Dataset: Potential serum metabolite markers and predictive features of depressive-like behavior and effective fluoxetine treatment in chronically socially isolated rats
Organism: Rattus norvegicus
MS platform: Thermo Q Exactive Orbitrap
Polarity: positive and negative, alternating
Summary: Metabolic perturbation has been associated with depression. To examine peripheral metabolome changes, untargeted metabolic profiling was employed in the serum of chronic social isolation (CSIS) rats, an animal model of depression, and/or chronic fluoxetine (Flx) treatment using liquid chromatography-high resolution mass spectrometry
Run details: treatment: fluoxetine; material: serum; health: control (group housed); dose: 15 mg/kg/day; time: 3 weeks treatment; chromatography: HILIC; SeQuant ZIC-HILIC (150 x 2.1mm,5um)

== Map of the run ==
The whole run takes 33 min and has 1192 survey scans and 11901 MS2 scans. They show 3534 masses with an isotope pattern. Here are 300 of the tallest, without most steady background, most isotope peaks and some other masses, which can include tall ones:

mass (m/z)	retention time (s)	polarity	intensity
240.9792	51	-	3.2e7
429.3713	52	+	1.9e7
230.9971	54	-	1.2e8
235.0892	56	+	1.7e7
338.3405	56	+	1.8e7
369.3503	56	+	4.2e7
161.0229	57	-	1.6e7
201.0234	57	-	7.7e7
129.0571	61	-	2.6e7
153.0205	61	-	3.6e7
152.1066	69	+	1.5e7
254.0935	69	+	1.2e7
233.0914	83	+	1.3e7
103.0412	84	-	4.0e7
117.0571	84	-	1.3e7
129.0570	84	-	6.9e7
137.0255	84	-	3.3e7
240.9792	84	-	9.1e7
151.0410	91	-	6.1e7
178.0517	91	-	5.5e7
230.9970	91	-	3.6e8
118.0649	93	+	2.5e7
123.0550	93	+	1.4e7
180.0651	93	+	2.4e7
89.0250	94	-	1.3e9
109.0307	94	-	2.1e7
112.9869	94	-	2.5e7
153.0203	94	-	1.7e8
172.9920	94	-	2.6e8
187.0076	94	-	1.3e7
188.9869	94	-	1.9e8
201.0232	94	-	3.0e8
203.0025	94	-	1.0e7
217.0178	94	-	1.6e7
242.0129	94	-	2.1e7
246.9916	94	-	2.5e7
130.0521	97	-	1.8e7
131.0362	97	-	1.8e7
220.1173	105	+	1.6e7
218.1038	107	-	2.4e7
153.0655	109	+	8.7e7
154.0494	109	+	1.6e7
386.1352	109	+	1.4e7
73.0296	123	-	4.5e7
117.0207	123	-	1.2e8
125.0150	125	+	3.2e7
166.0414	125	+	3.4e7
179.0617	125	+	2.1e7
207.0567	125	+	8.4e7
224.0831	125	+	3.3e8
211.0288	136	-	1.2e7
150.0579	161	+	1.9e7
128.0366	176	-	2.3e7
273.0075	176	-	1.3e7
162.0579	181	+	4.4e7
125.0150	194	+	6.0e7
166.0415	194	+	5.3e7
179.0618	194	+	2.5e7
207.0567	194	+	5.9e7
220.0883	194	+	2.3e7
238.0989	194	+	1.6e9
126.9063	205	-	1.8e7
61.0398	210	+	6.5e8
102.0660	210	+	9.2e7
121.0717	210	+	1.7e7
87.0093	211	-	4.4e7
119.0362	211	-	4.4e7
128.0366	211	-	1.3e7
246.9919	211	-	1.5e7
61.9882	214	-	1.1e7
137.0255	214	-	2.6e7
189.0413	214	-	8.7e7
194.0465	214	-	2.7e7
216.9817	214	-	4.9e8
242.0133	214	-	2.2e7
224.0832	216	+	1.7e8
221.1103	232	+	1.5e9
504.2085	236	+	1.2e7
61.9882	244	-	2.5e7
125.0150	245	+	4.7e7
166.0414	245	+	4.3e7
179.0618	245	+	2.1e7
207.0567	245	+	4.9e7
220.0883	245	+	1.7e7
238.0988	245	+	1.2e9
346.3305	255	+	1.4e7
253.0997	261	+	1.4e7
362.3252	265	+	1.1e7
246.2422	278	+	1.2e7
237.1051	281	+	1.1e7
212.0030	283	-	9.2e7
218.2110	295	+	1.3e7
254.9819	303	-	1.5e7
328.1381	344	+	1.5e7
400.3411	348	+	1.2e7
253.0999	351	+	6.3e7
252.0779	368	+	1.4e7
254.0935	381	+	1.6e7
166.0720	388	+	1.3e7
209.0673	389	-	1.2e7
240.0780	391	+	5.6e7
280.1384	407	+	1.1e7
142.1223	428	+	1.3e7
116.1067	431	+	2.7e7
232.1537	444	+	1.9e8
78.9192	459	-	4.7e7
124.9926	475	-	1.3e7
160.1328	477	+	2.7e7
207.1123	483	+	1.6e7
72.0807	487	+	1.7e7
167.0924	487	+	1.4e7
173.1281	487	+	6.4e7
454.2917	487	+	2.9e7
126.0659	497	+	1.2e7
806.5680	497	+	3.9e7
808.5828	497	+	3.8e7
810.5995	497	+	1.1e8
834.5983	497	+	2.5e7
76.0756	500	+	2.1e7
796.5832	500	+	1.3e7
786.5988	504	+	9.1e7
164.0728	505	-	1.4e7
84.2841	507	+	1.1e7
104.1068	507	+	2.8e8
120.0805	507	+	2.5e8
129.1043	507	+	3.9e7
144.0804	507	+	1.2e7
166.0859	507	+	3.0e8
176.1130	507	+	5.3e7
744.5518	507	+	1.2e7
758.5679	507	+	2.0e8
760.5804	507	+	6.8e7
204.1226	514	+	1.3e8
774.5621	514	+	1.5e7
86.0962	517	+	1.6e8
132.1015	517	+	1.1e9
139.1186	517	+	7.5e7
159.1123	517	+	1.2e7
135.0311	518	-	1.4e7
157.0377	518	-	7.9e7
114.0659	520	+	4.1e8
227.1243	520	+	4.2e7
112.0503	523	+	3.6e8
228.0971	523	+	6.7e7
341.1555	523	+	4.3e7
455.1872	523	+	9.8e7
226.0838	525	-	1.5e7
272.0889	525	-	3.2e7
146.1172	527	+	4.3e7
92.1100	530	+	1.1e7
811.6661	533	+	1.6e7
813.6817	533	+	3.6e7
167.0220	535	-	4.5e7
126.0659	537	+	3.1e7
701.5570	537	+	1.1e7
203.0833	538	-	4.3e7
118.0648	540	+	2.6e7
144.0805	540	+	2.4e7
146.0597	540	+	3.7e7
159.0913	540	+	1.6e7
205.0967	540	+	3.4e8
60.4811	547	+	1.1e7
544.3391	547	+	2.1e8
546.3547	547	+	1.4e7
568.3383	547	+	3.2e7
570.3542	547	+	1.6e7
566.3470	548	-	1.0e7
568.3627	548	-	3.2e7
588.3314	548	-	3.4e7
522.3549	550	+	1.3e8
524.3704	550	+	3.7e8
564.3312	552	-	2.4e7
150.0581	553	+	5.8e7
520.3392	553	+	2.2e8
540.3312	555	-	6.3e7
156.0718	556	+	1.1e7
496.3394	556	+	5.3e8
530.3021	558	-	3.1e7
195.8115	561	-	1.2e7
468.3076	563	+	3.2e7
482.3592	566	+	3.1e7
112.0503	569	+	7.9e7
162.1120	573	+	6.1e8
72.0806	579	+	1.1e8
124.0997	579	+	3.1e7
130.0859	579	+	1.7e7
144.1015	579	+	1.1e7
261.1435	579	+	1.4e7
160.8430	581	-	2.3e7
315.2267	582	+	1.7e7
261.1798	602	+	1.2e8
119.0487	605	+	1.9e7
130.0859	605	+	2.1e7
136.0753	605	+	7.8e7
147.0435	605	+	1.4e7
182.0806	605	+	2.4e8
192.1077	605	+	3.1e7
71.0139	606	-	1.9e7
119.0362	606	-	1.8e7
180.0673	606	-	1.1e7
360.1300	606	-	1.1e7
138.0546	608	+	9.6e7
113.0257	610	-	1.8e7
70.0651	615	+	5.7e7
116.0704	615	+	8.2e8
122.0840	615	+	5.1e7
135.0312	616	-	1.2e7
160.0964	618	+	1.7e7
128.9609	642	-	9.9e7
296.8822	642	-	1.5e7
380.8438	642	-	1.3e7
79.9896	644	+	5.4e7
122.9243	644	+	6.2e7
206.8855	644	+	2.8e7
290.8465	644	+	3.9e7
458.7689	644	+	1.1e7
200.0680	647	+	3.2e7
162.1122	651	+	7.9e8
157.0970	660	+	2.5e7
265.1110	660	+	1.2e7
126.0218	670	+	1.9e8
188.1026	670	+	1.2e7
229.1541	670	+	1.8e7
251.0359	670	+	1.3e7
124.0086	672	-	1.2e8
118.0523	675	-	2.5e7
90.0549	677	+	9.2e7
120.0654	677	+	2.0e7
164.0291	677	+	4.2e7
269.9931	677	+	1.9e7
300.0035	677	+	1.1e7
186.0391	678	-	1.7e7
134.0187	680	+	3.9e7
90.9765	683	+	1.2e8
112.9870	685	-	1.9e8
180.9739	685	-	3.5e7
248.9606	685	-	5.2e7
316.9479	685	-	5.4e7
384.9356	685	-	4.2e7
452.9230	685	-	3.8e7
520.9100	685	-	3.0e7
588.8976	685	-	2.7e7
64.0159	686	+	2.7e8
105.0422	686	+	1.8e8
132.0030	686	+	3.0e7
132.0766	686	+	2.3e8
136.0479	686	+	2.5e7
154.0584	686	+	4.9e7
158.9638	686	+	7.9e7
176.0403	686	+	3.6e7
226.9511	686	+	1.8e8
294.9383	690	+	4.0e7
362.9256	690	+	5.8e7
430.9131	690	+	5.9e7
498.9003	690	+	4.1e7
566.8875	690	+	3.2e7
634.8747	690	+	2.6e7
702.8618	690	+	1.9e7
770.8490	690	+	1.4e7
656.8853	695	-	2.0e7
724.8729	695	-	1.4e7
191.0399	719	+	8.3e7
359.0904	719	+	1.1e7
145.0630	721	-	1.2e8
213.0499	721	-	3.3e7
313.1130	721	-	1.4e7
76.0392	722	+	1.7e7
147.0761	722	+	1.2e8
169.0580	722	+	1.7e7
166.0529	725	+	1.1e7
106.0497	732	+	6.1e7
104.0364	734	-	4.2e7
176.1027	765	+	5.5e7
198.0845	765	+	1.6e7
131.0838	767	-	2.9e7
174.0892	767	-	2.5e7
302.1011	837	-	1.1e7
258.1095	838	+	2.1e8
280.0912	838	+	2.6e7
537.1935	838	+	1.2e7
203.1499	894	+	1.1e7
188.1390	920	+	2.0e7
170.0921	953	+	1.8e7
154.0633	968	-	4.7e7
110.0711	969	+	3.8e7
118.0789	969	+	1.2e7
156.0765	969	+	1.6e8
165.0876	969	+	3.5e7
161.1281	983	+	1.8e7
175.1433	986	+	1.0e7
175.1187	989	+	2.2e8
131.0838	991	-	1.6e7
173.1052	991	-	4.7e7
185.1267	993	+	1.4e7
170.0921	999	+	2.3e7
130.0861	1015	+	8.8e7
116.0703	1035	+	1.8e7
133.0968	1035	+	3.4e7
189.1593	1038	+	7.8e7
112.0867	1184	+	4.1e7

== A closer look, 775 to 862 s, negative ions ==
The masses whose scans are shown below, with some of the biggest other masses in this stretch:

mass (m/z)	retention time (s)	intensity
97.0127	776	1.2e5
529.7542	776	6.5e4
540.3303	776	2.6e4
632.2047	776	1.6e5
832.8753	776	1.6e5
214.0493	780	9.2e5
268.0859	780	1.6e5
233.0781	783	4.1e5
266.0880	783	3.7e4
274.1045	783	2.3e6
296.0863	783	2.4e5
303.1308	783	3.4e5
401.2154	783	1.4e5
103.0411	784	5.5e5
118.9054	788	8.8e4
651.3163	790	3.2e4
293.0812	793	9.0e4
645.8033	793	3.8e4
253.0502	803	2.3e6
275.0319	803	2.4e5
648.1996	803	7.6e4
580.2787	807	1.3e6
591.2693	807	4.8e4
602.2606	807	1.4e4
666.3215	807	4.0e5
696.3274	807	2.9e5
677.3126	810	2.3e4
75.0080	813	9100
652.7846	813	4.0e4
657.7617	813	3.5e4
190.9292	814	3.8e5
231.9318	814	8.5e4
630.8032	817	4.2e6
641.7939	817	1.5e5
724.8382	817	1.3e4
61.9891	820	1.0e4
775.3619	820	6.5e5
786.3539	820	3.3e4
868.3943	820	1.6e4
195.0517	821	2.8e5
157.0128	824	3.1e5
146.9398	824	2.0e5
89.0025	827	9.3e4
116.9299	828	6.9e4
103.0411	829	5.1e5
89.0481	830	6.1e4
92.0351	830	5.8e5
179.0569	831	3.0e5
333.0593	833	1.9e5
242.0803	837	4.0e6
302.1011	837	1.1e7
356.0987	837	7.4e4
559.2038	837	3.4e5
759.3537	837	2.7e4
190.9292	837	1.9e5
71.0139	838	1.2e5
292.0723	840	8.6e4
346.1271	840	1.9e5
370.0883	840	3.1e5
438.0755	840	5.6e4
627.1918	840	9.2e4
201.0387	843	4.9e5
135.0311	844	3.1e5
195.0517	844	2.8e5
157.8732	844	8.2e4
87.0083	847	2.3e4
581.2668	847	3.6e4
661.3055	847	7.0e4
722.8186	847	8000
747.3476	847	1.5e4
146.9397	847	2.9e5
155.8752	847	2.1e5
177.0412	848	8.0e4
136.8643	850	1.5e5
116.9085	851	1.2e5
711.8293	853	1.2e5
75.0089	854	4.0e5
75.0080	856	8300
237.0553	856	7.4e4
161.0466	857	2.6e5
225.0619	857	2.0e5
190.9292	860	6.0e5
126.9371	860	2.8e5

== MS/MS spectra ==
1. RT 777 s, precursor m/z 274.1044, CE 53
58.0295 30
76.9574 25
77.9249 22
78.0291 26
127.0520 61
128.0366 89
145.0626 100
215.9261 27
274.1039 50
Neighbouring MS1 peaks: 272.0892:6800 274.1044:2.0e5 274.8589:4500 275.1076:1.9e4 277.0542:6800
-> Tentative composition C10H16N3O6-. This scan alone may not settle the call.
Assigned peaks: 58.0295: C2H4NO-; 127.0520: C5H7N2O2-; 128.0366: C5H6NO3-; 145.0626: C5H9N2O3-; 274.1039: precursor

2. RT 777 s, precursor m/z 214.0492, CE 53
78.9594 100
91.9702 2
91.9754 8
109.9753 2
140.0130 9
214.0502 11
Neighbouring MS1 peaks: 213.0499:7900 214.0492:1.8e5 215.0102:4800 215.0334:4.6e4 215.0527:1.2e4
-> Ion C5H13NO6P-, likely [M-H]- of C5H14NO6P; structure open. Likely class: Organic phosphoric acids and derivatives.
Assigned peaks: 78.9594: O3P-; 140.0130: C2H7NO4P- loss of C3H6O2; 214.0502: precursor

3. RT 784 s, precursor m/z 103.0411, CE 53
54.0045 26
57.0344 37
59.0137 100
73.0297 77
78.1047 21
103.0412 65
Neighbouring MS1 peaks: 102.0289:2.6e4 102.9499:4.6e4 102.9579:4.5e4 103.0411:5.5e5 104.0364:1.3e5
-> Unknown.

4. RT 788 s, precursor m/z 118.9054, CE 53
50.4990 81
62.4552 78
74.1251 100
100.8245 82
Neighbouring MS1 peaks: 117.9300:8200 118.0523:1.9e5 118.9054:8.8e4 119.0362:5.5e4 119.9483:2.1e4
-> Reads as inorganic or metal-containing ion. This scan alone may not settle the call.

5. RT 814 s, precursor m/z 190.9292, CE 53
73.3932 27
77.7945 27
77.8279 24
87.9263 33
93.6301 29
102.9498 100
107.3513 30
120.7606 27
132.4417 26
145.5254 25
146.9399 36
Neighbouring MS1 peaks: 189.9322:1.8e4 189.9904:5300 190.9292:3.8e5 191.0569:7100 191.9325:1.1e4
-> Reads as inorganic or metal-containing ion.

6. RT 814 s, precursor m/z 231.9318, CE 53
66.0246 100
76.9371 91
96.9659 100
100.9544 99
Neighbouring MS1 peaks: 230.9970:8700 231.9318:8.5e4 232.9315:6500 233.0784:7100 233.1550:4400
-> Reads as inorganic or metal-containing ion.

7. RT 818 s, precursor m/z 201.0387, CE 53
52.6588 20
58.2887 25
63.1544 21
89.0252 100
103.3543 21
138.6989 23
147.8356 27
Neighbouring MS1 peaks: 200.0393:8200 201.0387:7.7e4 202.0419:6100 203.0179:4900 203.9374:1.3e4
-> Tentative composition C7H6N4NaO2-. Another ion of the same compound would help confirm this. Some main peaks are unassigned, so the spectrum may be mixed.

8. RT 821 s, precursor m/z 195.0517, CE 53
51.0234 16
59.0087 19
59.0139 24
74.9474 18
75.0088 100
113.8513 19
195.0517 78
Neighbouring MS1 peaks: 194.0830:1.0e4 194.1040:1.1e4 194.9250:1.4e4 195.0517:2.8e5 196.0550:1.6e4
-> Formula candidates: C7H7N4O3- 0.48.

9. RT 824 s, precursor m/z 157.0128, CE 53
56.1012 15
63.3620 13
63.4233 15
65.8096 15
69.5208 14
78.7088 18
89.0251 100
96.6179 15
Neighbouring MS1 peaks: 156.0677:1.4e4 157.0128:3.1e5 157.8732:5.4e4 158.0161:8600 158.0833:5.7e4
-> Tentative composition C5H2N4NaO-. Another ion of the same compound would help confirm this. Some main peaks are unassigned, so the spectrum may be mixed.

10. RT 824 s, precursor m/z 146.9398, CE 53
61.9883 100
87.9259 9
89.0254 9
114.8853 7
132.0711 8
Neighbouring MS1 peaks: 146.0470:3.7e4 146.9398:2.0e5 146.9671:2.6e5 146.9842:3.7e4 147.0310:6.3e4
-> Reads as inorganic or metal-containing ion. This scan alone may not settle the call. The spectrum may be mixed.

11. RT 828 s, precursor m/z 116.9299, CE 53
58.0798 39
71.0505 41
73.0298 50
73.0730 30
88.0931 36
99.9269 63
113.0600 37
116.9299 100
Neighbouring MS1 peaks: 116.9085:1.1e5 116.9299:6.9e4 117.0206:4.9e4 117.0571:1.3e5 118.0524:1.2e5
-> Reads as inorganic or metal-containing ion. This scan alone may not settle the call. The spectrum may be mixed.

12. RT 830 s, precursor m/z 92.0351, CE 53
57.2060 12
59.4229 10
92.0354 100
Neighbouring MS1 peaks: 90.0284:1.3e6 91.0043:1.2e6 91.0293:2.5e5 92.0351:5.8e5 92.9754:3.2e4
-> The ion is C2H6NO3-. This scan alone may not settle the call.

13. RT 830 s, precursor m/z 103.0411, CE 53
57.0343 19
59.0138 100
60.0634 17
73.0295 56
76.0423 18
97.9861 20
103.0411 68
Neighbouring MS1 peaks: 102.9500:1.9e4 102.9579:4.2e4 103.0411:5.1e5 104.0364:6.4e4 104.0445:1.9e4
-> No annotation.

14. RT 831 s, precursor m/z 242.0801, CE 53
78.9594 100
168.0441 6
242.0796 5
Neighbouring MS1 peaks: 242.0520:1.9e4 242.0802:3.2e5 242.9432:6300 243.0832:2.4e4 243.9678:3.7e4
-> Ion C7H17NO6P-, likely [M-H]- of C7H18NO6P; structure open.
Assigned peaks: 78.9594: O3P-; 168.0441: C4H11NO4P- loss of C3H6O2; 242.0796: precursor

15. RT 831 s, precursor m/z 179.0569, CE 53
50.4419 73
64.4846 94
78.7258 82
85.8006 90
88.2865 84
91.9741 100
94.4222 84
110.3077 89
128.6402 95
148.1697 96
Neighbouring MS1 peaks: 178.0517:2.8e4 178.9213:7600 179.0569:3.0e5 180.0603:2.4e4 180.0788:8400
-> Tentative composition C7H7N4O2-. This scan alone may not settle the call. Some main peaks are unassigned, so the spectrum may be mixed.

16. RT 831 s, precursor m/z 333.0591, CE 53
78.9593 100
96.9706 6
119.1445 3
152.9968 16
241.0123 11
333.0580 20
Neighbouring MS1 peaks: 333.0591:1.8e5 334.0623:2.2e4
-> Ion C9H18O11P-, likely [M-H]- of C9H19O11P; structure open.
Assigned peaks: 78.9593: O3P-; 96.9706: H2O4P-; 152.9968: C3H6O5P-; 241.0123: C6H10O8P- loss of C3H8O3; 333.0580: precursor
Possible structures for C9H19O11P [M-H]- (probability): 0.38 Glycerylphosphoinositol, O=P(O)(OCC(O)CO)OC1C(O)C(O)C(O)C(O)C1O; 0.05 O=P(O)(OCC(O)CO)OC1OC(CO)C(O)C(O)C1O; 0.03 O=P(O)(OC(CO)CO)OC1C(O)C(O)C(O)C(O)C1O (in silico); 0.54 not listed

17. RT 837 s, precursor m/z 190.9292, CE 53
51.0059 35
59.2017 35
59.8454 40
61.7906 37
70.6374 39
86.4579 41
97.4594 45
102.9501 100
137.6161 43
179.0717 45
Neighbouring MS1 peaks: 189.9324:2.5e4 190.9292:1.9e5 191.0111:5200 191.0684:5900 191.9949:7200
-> Reads as inorganic or metal-containing ion. This scan alone may not settle the call.

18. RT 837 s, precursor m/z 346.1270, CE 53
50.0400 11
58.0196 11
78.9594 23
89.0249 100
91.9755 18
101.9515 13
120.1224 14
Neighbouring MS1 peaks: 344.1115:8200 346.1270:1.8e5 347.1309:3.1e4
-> Formula candidates: C11H25NO9P- 0.43.

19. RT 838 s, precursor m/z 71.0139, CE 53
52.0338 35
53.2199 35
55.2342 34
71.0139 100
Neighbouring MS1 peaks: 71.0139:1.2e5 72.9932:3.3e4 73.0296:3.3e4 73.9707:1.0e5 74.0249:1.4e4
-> Tentative composition C3H3O2-. Another ion of the same compound would help confirm this. Some main peaks are unassigned, so the spectrum may be mixed.

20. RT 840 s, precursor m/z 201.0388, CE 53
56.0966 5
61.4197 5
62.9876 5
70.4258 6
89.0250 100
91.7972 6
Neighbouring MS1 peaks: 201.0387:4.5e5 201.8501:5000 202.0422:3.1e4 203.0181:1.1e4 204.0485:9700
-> Ion C7H6N4NaO2-, likely [M+Na-2H]- of C7H8N4O2; structure open. Another ion of the same compound would help confirm this.

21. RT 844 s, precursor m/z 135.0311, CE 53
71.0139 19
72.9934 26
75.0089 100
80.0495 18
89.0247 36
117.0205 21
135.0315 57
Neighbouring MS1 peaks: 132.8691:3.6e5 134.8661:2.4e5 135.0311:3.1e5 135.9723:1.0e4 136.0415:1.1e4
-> Neutral losses: H2O to 117.0205.

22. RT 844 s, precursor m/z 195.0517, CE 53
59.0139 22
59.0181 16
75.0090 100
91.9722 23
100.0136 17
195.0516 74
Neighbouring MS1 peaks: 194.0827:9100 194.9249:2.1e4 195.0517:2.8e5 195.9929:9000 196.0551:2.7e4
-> Tentative composition C7H7N4O3-.
Assigned peaks: 59.0139: C2H3O2-; 75.0090: C2H3O3-; 195.0516: precursor

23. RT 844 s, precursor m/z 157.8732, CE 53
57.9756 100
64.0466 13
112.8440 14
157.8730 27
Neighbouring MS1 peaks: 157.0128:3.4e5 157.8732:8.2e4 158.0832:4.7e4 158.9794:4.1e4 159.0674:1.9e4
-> Reads as inorganic or metal-containing ion. This scan alone may not settle the call.

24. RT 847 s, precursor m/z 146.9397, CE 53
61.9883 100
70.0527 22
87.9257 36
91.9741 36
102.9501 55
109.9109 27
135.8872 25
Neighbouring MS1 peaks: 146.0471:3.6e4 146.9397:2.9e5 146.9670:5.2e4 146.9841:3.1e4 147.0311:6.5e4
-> Reads as inorganic or metal-containing ion.

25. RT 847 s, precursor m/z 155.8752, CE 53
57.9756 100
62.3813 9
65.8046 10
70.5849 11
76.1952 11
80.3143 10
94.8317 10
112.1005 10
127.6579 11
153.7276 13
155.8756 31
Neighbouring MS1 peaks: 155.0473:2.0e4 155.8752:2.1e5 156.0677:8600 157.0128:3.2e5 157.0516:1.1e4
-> Reads as inorganic or metal-containing ion. This scan alone may not settle the call.

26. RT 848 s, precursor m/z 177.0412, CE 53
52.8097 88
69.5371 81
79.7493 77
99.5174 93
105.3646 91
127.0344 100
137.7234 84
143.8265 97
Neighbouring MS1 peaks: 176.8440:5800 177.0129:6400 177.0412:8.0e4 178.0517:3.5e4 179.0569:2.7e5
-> Tentative composition C7H5N4O2-. Another ion of the same compound would help confirm this. Some main peaks are unassigned, so the spectrum may be mixed.

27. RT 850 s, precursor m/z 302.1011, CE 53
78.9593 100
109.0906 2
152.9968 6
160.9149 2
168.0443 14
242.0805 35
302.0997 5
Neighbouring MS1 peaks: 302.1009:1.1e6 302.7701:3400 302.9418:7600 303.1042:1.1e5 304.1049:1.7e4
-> The ion is C9H21NO8P-. Likely class: Organic phosphoric acids and derivatives.
Assigned peaks: 78.9593: O3P-; 152.9968: C3H6O5P-; 168.0443: C4H11NO4P-; 242.0805: C7H17NO6P- loss of C2H4O2; 302.0997: precursor

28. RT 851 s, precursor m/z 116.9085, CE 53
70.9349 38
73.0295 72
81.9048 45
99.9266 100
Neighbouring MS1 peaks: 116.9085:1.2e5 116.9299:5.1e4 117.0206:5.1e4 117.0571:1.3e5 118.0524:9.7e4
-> Reads as inorganic or metal-containing ion. The spectrum may be mixed.

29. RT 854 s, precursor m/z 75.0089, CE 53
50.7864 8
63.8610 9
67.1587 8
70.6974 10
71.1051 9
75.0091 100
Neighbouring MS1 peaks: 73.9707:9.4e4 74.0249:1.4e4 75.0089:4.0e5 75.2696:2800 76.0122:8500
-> The ion is C2H3O3-. This scan alone may not settle the call.

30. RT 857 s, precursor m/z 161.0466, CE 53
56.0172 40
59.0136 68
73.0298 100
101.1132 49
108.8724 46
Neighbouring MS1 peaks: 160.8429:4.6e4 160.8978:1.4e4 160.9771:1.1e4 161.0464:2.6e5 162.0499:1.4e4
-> The ion is C7H5N4O-. Another ion of the same compound would help confirm this. Some main peaks are unassigned, so the spectrum may be mixed.

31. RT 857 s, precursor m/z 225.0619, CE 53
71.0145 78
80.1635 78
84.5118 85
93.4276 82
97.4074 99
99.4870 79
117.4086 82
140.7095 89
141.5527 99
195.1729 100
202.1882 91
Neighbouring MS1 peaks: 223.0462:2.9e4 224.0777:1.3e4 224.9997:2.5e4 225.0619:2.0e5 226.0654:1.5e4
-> Tentative composition C8H9N4O4-. Another ion of the same compound would help confirm this. Some main peaks are unassigned, so the spectrum may be mixed.

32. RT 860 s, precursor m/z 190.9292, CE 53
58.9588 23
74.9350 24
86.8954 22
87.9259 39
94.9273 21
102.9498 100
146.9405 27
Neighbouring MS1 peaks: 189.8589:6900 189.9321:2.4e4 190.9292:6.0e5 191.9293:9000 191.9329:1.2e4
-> Reads as inorganic or metal-containing ion.

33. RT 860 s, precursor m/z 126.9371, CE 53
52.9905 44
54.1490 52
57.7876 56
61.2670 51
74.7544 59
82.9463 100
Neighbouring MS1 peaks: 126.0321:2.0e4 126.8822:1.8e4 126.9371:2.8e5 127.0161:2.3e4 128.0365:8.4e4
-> Reads as inorganic or metal-containing ion. This scan alone may not settle the call.

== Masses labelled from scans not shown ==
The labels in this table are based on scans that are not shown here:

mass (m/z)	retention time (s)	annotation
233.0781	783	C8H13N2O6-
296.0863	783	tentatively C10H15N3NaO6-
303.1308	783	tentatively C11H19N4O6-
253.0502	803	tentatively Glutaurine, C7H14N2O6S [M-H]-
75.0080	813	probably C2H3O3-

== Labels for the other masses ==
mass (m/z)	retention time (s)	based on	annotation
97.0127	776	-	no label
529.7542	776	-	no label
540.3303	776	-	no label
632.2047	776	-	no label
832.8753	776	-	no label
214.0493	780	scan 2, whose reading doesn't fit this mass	no label
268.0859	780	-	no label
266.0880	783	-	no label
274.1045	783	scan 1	tentatively C10H16N3O6-
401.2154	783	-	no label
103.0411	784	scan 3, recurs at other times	no label (perhaps background, or a peak's tail)
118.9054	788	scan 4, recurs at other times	probably an inorganic or metal-containing ion (perhaps background, or a peak's tail)
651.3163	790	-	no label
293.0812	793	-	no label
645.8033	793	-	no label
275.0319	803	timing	probably [M+Na-2H]- of the molecule that gives 253.0502 (tentatively Glutaurine)
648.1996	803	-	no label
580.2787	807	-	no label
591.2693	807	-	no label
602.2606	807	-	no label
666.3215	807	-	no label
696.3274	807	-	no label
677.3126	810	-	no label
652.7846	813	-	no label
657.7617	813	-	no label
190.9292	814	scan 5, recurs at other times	probably an inorganic or metal-containing ion (perhaps background, or a peak's tail)
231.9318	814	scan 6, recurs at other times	probably an inorganic or metal-containing ion (perhaps background, or a peak's tail)
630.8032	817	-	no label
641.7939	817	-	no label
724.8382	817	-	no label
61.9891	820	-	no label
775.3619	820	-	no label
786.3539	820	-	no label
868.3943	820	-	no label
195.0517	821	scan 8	no label
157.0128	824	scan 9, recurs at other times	tentatively C5H2N4NaO- (the spectrum may be mixed) (perhaps background, or a peak's tail)
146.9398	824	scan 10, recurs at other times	probably an inorganic or metal-containing ion (perhaps background, or a peak's tail)
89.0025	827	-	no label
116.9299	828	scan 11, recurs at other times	probably an inorganic or metal-containing ion (perhaps background, or a peak's tail)
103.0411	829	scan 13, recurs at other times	no label (perhaps background, or a peak's tail)
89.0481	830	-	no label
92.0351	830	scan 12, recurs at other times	probably C2H6NO3- (perhaps background, or a peak's tail)
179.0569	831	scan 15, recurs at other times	tentatively C7H7N4O2- (the spectrum may be mixed) (perhaps background, or a peak's tail)
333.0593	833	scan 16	probably C9H19O11P [M-H]-
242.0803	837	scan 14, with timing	C7H17NO6P-, probably an in-source fragment of the molecule that gives 302.1011 (C9H21NO8P-)
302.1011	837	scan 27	C9H21NO8P-
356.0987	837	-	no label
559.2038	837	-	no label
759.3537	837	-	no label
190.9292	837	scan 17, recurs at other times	probably an inorganic or metal-containing ion (perhaps background, or a peak's tail)
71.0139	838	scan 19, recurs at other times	tentatively C3H3O2- (the spectrum may be mixed) (perhaps background, or a peak's tail)
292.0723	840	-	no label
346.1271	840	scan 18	no label
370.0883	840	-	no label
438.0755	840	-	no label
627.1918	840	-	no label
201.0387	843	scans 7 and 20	probably C7H8N4O2 [M+Na-2H]-
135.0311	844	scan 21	no label
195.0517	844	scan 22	tentatively C7H7N4O3-
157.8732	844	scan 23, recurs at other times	probably an inorganic or metal-containing ion (perhaps background, or a peak's tail)
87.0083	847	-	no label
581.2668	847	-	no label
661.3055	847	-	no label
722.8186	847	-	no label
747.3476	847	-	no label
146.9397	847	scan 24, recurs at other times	probably an inorganic or metal-containing ion (perhaps background, or a peak's tail)
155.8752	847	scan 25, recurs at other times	probably an inorganic or metal-containing ion (perhaps background, or a peak's tail)
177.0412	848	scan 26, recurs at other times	tentatively C7H5N4O2- (the spectrum may be mixed) (perhaps background, or a peak's tail)
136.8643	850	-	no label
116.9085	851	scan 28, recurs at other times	probably an inorganic or metal-containing ion (perhaps background, or a peak's tail)
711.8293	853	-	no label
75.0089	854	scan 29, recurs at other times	probably C2H3O3- (perhaps background, or a peak's tail)
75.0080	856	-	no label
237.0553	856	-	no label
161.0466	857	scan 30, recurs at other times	probably C7H5N4O- (the spectrum may be mixed) (perhaps background, or a peak's tail)
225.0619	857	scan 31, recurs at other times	tentatively C8H9N4O4- (the spectrum may be mixed) (perhaps background, or a peak's tail)
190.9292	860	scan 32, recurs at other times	probably an inorganic or metal-containing ion (perhaps background, or a peak's tail)
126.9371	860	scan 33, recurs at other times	probably an inorganic or metal-containing ion (perhaps background, or a peak's tail)

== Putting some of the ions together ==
- At 803 s, 2 masses probably come from one molecule, tentatively Glutaurine (C7H14N2O6S): 253.0502 [M-H]- and 275.0319 [M+Na-2H]-.